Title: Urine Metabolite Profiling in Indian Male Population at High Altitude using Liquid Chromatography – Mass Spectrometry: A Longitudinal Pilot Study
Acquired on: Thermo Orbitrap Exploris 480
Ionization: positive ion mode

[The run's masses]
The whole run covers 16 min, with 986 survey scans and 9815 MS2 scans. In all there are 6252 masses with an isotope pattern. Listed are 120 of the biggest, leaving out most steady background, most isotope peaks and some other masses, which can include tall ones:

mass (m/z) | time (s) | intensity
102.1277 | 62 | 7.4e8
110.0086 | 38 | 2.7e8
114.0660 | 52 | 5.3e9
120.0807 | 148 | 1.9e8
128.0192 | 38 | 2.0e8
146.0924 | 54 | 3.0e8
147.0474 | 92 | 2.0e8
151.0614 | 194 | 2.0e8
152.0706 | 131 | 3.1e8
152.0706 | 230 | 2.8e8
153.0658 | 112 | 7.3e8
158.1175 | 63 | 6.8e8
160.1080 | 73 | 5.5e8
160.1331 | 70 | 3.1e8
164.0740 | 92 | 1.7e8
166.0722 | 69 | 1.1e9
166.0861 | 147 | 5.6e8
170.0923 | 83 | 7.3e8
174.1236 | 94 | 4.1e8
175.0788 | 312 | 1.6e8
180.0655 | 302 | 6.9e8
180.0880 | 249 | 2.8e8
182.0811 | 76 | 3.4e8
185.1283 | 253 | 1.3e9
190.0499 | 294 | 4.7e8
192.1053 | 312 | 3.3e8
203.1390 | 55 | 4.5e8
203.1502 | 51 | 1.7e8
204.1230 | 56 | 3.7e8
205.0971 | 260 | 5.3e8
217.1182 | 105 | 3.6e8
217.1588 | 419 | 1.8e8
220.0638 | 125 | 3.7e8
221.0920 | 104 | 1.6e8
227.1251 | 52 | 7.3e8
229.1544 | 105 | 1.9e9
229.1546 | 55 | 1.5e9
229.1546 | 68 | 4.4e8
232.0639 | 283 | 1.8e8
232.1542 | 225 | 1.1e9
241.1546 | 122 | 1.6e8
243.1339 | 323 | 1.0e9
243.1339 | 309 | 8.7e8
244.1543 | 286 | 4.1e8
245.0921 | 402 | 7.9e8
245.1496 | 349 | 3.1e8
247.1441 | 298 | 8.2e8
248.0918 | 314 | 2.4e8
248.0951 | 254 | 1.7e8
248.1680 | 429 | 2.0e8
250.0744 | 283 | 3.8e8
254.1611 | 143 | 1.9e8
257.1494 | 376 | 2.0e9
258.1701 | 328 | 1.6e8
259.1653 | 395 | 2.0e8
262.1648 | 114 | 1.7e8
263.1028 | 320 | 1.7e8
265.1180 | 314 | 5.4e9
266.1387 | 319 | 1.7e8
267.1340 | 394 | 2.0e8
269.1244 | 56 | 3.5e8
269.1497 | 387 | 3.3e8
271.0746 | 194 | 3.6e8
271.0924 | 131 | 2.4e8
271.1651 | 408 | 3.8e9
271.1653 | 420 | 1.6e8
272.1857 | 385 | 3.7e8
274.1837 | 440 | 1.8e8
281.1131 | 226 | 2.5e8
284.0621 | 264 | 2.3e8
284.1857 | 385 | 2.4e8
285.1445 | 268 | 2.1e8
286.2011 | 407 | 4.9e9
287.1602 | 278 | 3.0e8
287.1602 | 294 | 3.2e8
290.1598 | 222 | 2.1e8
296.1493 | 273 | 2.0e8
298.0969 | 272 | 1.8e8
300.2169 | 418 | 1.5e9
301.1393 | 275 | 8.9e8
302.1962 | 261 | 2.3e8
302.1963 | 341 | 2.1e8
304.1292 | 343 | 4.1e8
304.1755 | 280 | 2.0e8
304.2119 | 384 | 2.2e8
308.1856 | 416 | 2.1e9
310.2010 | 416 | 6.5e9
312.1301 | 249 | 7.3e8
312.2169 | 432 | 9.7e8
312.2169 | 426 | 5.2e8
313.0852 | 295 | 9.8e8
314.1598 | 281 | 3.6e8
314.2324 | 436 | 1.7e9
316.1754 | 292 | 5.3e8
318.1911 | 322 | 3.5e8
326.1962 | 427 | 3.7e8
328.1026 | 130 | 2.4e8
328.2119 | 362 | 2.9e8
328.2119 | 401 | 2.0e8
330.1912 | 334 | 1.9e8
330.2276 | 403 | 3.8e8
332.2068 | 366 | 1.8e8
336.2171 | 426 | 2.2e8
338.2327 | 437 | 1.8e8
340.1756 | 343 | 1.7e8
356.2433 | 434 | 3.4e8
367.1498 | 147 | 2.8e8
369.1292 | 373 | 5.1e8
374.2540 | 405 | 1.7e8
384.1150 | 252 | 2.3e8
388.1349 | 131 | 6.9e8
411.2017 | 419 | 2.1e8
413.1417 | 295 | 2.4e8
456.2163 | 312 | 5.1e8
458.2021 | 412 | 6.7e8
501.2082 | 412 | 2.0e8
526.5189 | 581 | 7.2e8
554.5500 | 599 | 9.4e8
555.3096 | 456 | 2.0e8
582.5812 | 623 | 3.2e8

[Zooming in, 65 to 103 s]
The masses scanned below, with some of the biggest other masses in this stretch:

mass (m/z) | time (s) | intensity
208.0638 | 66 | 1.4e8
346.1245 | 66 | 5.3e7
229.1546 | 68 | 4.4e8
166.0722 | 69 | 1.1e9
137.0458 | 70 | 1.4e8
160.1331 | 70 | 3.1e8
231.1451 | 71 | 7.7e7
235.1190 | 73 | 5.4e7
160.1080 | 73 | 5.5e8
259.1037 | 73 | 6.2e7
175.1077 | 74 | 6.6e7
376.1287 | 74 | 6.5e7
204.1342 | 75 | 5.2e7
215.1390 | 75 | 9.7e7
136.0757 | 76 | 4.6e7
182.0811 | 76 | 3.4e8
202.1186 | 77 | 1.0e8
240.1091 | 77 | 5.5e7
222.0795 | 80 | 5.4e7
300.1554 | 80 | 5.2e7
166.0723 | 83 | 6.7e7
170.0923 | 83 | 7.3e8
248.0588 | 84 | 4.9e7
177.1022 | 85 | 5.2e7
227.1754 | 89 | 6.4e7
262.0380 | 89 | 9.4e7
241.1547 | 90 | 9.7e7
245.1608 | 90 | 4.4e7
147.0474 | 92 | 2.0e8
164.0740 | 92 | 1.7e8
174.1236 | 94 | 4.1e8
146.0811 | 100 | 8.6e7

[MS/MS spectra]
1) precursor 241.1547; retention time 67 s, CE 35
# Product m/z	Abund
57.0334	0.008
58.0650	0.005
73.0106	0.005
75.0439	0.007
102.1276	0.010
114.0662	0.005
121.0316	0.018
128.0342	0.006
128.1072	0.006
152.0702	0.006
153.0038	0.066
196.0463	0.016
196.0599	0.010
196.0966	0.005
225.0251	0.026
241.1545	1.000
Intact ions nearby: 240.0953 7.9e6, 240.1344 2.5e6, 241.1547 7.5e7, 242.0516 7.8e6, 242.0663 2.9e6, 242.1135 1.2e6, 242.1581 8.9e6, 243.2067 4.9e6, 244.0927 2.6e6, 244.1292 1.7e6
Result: Best ion formula, uncertain: C12H21N2O3+. A better scan would help confirm this.

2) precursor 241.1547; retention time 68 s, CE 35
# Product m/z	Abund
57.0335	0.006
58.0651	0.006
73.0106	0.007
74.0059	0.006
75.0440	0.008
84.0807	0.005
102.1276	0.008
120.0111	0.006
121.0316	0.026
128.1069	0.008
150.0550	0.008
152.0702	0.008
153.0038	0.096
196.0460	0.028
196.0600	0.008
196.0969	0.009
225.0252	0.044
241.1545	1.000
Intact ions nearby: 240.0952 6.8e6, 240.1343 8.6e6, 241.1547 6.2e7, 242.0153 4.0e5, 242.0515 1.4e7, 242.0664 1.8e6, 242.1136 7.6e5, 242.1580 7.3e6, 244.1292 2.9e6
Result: Best ion formula, uncertain: C12H21N2O3+. A better scan would help confirm this.

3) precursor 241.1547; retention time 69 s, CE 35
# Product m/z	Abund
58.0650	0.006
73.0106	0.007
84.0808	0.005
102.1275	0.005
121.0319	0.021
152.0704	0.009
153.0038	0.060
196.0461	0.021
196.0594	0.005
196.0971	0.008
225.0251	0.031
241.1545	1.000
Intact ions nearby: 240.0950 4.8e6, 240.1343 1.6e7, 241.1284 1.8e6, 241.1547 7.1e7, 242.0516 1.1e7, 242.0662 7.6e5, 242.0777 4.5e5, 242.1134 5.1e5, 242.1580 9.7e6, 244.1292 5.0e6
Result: Best ion formula, uncertain: C12H21N2O3+. A better scan would help confirm this.

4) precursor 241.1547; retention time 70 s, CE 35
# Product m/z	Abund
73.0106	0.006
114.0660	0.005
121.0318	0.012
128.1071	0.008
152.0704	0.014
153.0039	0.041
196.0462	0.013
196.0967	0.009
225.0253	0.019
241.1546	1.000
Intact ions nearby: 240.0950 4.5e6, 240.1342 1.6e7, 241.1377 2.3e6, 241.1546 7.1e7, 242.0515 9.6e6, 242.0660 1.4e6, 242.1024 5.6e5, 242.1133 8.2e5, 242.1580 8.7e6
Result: Best ion formula, uncertain: C12H21N2O3+. A better scan would help confirm this.

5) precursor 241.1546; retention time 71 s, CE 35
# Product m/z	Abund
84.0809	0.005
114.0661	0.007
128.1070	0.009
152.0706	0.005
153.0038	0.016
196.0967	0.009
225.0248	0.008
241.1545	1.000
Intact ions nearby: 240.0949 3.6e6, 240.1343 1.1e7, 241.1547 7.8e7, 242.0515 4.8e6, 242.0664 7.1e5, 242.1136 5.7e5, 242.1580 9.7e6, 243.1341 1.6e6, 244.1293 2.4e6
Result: The ion is C12H21N2O3+. A better scan would help confirm this.

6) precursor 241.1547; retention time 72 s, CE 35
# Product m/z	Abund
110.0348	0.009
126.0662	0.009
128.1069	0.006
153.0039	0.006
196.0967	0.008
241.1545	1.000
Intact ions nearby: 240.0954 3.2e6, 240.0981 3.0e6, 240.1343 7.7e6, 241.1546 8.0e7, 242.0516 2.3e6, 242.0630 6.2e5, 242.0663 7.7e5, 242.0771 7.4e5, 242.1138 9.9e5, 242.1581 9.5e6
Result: Best ion formula, uncertain: C12H21N2O3+. A better scan would help confirm this.

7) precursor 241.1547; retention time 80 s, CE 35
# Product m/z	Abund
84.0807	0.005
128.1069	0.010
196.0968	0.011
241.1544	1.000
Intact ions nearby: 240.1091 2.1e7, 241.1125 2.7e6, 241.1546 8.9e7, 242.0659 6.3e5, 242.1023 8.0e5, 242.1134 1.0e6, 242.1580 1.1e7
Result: The ion is C12H21N2O3+. (p = 0.97).
Annotated peaks:
84.0807 = C5H10N+
128.1069 = C7H14NO+
196.0968 = C10H14NO3+
241.1544 = precursor

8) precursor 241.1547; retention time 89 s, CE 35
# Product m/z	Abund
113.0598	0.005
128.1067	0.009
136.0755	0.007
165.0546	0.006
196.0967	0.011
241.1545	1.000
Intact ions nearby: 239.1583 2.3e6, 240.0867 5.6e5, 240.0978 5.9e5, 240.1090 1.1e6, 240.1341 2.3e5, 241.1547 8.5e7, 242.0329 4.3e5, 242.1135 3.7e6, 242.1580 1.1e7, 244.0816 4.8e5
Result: The ion is C12H21N2O3+. (p = 0.94).
Annotated peaks:
113.0598 = C6H9O2+
128.1067 = C7H14NO+
136.0755 = C8H10NO+
196.0967 = C10H14NO3+
241.1545 = precursor

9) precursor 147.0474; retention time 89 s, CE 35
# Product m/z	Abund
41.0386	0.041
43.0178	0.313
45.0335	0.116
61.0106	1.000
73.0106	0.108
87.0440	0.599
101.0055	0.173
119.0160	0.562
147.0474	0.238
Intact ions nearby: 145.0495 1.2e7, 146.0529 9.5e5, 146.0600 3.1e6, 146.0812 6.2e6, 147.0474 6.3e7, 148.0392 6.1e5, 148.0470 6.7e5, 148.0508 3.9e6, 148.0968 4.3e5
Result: Best ion formula, uncertain: C6H11O2S+. (p = 0.90).
Annotated peaks:
41.0386 = C3H5+
43.0178 = C2H3O+
45.0335 = C2H5O+
61.0106 = C2H5S+
73.0106 = C3H5S+
87.0440 = C4H7O2+
101.0055 = C4H5OS+
119.0160 = C4H7O2S+
147.0474 = precursor

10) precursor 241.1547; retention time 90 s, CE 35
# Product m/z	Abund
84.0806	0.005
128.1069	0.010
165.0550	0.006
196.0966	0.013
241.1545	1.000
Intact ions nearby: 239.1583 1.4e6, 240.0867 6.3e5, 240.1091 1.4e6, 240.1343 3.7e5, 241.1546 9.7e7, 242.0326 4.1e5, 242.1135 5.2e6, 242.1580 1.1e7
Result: The ion is C12H21N2O3+. (p = 0.97).
Annotated peaks:
84.0806 = C5H10N+
128.1069 = C7H14NO+
196.0966 = C10H14NO3+
241.1545 = precursor

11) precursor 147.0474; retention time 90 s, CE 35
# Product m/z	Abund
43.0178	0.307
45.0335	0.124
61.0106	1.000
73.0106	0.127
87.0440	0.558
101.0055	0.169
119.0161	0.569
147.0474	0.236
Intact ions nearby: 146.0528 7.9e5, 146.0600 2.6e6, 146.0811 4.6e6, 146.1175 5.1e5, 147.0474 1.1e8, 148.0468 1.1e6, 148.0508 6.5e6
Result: Best ion formula, uncertain: C6H11O2S+. (p = 0.90).
Annotated peaks:
43.0178 = C2H3O+
45.0335 = C2H5O+
61.0106 = C2H5S+
73.0106 = C3H5S+
87.0440 = C4H7O2+
101.0055 = C4H5OS+
119.0161 = C4H7O2S+
147.0474 = precursor

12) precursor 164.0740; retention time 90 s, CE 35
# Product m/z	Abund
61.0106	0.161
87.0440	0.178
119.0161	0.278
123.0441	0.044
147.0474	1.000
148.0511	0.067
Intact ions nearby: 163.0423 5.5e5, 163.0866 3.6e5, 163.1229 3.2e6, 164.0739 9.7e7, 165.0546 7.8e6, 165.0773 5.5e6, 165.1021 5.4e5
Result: The ion is C6H14NO2S+. (p = 1.00). Class: Carboxylic acids and derivatives.
Annotated peaks:
61.0106 = C2H5S+
87.0440 = C4H7O2+
119.0161 = C4H7O2S+
147.0474 = C6H11O2S+

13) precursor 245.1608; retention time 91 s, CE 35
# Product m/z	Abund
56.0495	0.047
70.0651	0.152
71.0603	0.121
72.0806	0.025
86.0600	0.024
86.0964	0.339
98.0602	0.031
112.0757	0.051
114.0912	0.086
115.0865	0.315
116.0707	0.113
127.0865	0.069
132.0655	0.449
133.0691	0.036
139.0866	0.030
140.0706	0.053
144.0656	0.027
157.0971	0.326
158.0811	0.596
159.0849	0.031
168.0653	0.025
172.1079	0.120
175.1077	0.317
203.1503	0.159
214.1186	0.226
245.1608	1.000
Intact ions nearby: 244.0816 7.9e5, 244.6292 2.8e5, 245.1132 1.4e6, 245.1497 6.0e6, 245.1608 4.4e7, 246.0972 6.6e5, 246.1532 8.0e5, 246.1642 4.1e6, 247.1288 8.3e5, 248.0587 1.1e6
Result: Likely formula C10H20N4O3 ([M+H]+, ion C10H21N4O3+). (p = 0.95). Class: Carboxylic acids and derivatives.
Annotated peaks:
56.0495 = C3H6N+
70.0651 = C4H8N+
71.0603 = C3H7N2+
72.0806 = C4H10N+
86.0600 = C4H8NO+
86.0964 = C5H12N+
98.0602 = C5H8NO+
112.0757 = C6H10NO+
114.0912 = C6H12NO+
115.0865 = C5H11N2O+
116.0707 = C5H10NO2+
127.0865 = C6H11N2O+
132.0655 = C5H10NO3+
139.0866 = C7H11N2O+
140.0706 = C7H10NO2+
144.0656 = C6H10NO3+
157.0971 = C7H13N2O2+
158.0811 = C7H12NO3+
172.1079 = C7H14N3O2+
175.1077 = C7H15N2O3+
203.1503 = C8H19N4O2+
214.1186 = C9H16N3O3+
245.1608 = precursor
Candidates for C10H20N4O3 [M+H]+, with the chance of each:
CN=C(NC)NCCCC(NC(C)=O)C(=O)O (in silico) (0.23)
other (0.77)

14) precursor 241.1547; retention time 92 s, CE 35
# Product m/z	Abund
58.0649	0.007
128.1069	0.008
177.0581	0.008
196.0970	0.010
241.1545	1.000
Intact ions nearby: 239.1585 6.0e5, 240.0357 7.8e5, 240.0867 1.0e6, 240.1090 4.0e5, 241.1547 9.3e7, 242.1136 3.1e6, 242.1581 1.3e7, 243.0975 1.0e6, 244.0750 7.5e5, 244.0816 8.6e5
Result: The ion is C12H21N2O3+. (p = 0.97).
Annotated peaks:
58.0649 = C3H8N+
128.1069 = C7H14NO+
196.0970 = C10H14NO3+
241.1545 = precursor

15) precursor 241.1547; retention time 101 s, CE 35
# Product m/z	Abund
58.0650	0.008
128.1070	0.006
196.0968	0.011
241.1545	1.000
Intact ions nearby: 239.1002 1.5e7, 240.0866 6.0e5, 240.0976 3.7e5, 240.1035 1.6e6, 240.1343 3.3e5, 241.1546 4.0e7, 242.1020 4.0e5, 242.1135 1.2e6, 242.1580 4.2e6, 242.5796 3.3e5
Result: The ion is C12H21N2O3+. (p = 0.97).
Annotated peaks:
58.0650 = C3H8N+
128.1070 = C7H14NO+
196.0968 = C10H14NO3+
241.1545 = precursor

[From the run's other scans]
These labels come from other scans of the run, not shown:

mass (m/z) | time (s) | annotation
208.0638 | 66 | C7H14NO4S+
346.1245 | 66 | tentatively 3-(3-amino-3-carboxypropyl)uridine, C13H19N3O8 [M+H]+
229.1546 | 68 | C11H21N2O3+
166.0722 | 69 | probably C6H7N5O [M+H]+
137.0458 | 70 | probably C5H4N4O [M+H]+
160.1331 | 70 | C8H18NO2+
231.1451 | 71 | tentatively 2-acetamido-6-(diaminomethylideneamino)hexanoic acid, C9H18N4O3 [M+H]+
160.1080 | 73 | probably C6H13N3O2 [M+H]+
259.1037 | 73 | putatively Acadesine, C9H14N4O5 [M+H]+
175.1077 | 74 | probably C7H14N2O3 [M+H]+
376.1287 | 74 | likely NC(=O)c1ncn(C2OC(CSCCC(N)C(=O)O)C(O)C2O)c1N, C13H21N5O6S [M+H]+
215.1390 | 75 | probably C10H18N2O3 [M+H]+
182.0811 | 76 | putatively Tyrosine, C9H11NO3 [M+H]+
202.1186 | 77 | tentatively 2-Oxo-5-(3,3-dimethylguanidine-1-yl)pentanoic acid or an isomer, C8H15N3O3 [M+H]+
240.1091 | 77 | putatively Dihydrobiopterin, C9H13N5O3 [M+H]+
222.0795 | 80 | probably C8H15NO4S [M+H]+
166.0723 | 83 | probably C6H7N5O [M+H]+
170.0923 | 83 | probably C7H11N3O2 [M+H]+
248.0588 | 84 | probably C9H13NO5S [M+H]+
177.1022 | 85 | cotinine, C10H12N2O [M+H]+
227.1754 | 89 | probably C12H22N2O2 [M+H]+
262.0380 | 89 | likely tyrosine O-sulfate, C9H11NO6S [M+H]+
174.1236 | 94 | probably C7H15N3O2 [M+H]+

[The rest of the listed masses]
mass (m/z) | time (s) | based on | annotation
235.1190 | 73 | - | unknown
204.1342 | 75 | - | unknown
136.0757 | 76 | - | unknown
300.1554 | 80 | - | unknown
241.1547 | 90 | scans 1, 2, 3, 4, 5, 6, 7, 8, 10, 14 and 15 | tentatively C12H21N2O3+
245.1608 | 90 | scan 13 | probably C10H20N4O3 [M+H]+
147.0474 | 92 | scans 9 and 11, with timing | C6H11O2S+, probably an in-source fragment of the molecule that gives 164.0740 (C6H14NO2S+)
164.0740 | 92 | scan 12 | C6H14NO2S+
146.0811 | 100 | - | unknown